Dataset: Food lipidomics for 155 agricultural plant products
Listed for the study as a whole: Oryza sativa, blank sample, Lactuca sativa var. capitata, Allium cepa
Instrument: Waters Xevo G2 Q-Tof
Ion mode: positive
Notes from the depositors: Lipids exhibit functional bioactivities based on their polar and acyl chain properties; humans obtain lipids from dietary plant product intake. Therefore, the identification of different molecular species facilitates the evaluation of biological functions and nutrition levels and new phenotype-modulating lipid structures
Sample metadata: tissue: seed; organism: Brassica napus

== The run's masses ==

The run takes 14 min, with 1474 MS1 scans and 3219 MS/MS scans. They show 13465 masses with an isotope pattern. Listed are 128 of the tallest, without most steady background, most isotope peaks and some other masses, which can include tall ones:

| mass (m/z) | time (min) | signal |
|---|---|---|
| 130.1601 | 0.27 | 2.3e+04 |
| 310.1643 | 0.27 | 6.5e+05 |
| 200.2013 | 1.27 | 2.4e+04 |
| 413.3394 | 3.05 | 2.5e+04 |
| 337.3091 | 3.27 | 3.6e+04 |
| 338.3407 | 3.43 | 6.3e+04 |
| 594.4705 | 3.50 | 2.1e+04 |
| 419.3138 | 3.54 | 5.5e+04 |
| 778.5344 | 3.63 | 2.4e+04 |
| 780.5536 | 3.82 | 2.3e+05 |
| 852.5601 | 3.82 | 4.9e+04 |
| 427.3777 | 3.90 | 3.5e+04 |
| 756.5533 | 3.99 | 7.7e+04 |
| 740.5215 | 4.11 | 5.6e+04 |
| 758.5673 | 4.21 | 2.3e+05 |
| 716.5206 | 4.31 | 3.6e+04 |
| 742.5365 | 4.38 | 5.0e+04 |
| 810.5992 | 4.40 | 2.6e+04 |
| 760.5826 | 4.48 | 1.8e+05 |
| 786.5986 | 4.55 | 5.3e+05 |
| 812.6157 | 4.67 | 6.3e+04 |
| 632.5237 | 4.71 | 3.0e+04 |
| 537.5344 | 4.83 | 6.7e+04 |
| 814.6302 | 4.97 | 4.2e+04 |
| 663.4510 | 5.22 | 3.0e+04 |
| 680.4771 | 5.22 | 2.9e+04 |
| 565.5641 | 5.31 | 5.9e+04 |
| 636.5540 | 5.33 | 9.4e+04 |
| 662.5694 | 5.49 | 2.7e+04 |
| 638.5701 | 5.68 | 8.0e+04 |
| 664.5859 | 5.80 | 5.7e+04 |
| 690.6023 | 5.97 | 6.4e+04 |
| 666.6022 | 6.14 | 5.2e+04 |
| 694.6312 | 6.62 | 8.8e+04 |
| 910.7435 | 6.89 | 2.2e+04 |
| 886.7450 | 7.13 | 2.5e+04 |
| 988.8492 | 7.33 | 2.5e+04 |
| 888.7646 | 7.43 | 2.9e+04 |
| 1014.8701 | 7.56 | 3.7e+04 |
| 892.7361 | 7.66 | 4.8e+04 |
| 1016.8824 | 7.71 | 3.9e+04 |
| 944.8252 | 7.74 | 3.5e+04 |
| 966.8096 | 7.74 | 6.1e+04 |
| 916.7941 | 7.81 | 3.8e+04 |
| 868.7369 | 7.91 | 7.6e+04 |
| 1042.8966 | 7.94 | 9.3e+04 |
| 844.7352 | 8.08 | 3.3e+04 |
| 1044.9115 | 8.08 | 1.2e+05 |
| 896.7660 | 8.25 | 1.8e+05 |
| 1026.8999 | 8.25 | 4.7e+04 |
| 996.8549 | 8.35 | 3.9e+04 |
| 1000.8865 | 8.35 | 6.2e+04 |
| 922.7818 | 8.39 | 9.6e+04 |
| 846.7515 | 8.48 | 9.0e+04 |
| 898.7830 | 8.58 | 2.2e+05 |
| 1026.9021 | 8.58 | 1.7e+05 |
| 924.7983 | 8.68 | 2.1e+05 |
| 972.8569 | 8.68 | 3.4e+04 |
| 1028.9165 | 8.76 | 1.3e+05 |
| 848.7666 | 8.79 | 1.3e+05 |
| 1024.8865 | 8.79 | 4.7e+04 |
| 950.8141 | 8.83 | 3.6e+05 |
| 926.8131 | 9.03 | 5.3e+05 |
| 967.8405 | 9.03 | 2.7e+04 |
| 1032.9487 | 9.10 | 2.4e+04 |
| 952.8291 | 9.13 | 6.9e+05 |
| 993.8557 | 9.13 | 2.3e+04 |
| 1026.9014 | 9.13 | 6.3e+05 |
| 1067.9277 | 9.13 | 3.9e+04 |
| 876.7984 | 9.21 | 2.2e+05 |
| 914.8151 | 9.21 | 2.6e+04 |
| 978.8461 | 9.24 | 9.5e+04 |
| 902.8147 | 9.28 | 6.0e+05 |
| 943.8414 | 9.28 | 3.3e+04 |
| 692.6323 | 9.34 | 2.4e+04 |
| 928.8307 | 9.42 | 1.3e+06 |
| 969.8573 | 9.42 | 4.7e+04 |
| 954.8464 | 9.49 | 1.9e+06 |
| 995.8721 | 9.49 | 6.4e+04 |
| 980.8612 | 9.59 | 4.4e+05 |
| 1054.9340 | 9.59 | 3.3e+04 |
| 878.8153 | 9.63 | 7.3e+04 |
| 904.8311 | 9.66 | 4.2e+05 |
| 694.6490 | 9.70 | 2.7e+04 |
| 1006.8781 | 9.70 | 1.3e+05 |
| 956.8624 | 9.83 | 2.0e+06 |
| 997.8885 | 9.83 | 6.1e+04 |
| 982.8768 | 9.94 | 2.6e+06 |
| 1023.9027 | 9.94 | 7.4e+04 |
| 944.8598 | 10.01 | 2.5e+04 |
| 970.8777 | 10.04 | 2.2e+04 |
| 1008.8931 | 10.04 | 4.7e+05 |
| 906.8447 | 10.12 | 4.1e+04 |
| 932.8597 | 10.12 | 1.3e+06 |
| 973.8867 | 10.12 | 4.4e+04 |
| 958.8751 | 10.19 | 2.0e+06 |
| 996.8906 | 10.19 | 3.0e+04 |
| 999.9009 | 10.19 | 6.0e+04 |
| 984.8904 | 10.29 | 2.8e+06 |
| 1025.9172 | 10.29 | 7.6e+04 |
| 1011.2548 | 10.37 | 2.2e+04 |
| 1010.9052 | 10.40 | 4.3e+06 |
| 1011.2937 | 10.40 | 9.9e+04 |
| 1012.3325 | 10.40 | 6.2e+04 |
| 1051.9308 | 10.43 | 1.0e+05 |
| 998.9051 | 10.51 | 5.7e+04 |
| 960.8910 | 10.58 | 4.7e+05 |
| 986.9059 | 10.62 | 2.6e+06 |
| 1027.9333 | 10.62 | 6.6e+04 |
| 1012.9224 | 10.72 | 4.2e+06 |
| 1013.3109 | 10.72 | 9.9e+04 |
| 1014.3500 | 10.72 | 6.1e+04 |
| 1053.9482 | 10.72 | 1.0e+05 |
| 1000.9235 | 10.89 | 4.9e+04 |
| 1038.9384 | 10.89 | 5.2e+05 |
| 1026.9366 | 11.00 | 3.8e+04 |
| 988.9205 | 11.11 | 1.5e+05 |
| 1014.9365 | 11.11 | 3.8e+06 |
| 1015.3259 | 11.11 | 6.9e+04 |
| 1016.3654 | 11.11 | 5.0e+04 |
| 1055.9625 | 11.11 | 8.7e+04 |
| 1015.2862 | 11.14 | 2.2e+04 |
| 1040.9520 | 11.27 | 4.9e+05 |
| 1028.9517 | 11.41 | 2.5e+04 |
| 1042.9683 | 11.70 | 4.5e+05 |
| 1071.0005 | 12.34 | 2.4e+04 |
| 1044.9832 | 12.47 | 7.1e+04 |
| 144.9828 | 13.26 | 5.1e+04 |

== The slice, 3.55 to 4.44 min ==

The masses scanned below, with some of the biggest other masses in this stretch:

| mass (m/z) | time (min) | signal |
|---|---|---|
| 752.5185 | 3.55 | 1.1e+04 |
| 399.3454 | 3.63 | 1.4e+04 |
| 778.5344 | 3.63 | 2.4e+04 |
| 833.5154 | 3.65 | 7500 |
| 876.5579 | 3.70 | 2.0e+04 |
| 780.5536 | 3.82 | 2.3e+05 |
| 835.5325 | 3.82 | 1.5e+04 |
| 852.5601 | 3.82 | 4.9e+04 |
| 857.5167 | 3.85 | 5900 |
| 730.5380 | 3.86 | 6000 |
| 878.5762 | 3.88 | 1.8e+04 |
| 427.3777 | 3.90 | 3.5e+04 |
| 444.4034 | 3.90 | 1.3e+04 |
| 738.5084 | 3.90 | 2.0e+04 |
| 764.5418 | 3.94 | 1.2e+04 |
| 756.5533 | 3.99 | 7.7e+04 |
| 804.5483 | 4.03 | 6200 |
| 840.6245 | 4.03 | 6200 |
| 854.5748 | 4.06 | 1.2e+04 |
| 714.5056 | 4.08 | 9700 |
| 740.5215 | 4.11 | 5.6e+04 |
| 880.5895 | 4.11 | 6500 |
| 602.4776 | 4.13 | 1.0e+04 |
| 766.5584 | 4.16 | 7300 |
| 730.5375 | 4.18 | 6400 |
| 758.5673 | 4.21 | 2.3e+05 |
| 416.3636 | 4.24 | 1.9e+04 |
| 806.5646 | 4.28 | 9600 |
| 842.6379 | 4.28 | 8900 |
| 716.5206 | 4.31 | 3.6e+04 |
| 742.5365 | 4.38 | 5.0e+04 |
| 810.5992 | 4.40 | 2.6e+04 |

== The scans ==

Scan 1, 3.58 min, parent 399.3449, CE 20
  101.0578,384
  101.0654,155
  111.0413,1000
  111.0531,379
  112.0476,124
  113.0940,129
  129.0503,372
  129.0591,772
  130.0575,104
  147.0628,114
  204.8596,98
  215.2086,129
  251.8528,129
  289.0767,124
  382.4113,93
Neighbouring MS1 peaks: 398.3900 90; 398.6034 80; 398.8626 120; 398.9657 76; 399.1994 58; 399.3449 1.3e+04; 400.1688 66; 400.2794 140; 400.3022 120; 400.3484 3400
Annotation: Composition C24H47O4+; not identified further. A better scan would help confirm this. Some main peaks are unassigned, so the spectrum may be mixed.

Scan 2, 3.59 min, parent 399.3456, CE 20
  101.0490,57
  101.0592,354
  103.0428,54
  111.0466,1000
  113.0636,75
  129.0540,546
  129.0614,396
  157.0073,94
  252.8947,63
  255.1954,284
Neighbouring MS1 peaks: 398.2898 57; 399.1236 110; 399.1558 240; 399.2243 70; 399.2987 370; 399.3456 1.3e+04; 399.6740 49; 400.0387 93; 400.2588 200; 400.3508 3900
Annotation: Composition C24H47O4+; not identified further. A better scan would help confirm this. Some main peaks are unassigned, so the spectrum may be mixed.

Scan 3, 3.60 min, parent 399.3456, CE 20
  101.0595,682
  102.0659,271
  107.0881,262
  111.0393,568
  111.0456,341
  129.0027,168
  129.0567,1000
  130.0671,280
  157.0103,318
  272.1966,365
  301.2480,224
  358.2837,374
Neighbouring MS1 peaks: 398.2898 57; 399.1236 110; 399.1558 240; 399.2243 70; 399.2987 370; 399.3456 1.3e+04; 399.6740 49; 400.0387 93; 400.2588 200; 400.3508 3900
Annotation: Ion formula probably C24H47O4+. Some main peaks are unassigned, so the spectrum may be mixed.

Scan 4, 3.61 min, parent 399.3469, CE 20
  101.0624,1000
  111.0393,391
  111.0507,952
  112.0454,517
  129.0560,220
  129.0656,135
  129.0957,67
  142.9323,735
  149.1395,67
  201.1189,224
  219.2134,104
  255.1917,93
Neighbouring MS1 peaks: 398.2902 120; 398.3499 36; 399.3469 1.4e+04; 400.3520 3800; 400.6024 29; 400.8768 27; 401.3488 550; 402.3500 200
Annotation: Composition C24H47O4+; not identified further. A better scan would help confirm this. Some main peaks are unassigned, so the spectrum may be mixed.

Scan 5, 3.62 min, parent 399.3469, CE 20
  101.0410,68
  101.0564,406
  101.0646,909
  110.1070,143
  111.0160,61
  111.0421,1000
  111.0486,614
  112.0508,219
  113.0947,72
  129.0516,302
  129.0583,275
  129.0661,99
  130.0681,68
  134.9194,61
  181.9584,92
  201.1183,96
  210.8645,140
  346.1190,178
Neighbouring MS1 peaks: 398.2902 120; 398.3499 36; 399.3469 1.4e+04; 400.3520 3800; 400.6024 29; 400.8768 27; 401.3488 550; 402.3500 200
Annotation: Composition C24H47O4+; not identified further. A better scan would help confirm this. Some main peaks are unassigned, so the spectrum may be mixed.

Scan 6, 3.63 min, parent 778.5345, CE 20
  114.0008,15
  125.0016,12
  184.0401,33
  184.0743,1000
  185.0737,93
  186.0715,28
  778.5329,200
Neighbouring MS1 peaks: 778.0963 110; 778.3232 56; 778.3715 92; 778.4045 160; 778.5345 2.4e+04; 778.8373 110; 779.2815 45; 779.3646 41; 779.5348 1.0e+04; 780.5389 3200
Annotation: [M+H]+ of PC 36:6, C44H76NO8P (rule-based lipid annotation).
Annotated peaks: m/z 778.5329 C44H77NO8P+ precursor; m/z 184.0743 C5H15NO4P+

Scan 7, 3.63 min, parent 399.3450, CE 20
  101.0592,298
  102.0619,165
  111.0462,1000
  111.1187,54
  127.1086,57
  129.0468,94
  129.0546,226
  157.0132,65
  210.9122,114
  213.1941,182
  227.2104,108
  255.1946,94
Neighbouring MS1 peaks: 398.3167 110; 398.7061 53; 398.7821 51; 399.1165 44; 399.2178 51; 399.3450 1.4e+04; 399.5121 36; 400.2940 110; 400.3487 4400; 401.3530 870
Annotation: Composition C24H47O4+; not identified further. A better scan would help confirm this. Some main peaks are unassigned, so the spectrum may be mixed.

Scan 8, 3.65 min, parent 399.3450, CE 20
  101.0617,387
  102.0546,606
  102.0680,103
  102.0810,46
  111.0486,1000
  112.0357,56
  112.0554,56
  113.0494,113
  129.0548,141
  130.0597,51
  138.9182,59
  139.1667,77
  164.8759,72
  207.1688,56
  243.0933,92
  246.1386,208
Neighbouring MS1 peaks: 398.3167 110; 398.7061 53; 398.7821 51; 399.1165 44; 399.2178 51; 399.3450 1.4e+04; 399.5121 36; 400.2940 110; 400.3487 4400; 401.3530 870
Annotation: Composition C24H47O4+; not identified further. A better scan would help confirm this. Some main peaks are unassigned, so the spectrum may be mixed.

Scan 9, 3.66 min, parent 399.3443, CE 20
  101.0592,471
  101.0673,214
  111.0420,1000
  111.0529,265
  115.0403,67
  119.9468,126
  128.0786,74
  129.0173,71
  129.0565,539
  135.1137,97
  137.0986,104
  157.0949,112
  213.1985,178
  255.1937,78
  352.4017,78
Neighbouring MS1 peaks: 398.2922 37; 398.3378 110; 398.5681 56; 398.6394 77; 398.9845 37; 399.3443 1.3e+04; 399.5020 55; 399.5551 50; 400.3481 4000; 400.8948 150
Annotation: Composition C24H47O4+; not identified further. A better scan would help confirm this. Some main peaks are unassigned, so the spectrum may be mixed.

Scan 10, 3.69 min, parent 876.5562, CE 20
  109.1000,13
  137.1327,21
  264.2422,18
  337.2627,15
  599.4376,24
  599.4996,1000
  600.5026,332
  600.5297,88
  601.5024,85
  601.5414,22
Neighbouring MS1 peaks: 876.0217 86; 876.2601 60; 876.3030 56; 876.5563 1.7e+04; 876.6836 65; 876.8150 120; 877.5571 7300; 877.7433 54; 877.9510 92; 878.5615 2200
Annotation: [M+NH4]+ of PI 36:4, C45H79O13P (rule-based lipid annotation). Only the total of carbons and double bonds is known.
Annotated peaks: m/z 601.5024 C35H69O7+

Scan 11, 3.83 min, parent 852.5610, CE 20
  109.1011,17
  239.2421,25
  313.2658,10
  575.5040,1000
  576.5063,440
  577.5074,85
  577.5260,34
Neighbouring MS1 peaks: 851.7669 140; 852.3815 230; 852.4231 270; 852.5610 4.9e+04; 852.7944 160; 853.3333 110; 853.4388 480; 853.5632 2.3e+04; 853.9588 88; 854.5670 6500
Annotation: Level 3: PI 34:2 | C43H79O13P | [M+NH4]+. Sum composition; the individual chains are not resolved.
Annotated peaks: m/z 575.5040 C37H67O4+

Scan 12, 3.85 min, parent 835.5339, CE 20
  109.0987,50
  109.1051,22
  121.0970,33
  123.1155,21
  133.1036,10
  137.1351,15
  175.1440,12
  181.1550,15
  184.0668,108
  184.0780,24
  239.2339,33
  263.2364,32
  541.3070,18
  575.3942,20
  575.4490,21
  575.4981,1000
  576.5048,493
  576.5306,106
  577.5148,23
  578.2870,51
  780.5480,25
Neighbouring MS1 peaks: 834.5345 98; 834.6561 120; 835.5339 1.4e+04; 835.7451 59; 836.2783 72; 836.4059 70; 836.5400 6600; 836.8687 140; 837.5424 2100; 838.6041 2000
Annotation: Elutes with scan 11, and together they fit one molecule, C43H79O13P, as [M+NH4]+ there and [M+H]+ here. A weak lead: PI 34:2, C43H79O13P, [M+H]+. Estimated probability 0.62.

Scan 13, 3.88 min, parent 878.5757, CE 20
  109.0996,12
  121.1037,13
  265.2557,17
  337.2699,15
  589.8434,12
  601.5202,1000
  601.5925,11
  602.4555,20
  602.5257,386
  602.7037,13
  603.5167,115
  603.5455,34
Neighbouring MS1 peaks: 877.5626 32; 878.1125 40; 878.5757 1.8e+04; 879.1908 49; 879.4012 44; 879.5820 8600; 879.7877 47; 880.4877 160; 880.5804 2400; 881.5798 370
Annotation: Composition C45H85NO13P+; not identified further. Estimated probability 1.00. Likely class: Glycerophospholipids.
Annotated peaks: m/z 601.5202 C39H69O4+

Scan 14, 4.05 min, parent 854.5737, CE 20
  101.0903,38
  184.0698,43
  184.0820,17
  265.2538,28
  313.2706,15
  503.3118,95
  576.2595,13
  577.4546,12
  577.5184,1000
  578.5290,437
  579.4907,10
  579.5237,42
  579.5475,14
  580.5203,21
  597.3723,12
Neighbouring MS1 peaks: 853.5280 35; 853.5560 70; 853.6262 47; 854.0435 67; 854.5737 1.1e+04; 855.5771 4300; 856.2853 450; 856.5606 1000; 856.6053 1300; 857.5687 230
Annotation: Ion formula probably C43H85NO13P+. Estimated probability 0.87. Likely class: Glycerophospholipids.
Annotated peaks: m/z 577.5184 C37H69O4+; m/z 503.3118 C26H48O7P+

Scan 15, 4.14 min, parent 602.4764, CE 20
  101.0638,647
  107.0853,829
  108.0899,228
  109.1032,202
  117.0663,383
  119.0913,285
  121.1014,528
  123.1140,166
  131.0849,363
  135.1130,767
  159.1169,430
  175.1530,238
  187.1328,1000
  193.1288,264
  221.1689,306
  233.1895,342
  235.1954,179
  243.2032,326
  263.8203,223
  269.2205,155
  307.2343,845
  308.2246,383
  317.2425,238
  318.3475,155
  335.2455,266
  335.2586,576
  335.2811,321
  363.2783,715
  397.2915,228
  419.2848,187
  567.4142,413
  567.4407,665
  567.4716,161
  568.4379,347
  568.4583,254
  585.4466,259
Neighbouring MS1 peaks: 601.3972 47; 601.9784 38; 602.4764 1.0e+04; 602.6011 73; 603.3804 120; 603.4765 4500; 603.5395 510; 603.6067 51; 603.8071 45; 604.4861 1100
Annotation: Ion formula probably C37H64NO5+.

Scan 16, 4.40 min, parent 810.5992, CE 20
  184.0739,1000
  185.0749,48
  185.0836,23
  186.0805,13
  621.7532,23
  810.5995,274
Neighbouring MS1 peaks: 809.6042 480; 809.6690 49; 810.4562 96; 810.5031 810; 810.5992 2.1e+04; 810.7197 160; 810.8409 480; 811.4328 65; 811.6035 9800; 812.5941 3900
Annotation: [M+H]+ of PC 38:4, C46H84NO8P (rule-based lipid annotation).
Annotated peaks: m/z 810.5995 C46H85NO8P+ precursor; m/z 184.0739 C5H15NO4P+

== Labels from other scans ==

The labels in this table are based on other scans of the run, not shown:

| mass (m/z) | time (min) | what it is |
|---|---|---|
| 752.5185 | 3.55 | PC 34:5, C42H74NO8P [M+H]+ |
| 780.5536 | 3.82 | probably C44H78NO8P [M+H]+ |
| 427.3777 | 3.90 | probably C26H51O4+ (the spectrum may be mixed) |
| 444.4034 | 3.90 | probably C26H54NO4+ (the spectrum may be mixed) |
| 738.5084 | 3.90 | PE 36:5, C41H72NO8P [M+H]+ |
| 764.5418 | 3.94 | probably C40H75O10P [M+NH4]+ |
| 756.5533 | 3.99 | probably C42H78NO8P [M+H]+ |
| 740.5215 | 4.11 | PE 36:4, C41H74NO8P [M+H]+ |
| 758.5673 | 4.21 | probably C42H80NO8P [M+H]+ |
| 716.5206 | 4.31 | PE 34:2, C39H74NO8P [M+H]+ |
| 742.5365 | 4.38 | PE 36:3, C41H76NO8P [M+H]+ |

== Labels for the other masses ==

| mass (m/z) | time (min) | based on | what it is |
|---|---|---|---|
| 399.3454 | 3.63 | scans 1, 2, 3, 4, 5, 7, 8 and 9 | probably C24H47O4+ (the spectrum may be mixed) |
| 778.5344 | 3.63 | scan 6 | PC 36:6, C44H76NO8P [M+H]+ |
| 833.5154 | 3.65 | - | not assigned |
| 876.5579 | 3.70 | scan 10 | PI 36:4, C45H79O13P [M+NH4]+ |
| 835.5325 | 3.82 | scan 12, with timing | probably [M+H]+ of the molecule that gives 852.5601 (PI 34:2) |
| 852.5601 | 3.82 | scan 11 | PI 34:2, C43H79O13P [M+NH4]+ |
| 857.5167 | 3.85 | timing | probably [M+Na]+ of the molecule that gives 852.5601 (PI 34:2) |
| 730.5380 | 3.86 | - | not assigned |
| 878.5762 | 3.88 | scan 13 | C45H85NO13P+ |
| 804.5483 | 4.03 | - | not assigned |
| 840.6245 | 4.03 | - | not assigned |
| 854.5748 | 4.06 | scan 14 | tentatively C43H85NO13P+ |
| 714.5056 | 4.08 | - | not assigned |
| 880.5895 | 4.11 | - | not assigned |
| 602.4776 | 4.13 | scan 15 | tentatively C37H64NO5+ |
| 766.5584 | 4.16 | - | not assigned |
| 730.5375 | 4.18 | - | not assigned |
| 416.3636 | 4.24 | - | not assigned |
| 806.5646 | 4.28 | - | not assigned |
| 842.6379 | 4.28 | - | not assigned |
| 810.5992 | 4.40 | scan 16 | PC 38:4, C46H84NO8P [M+H]+ |

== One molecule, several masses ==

- At 3.82 min, 3 masses probably come from one molecule, PI 34:2 (C43H79O13P): 852.5601 [M+NH4]+, 835.5325 [M+H]+ and 857.5167 [M+Na]+.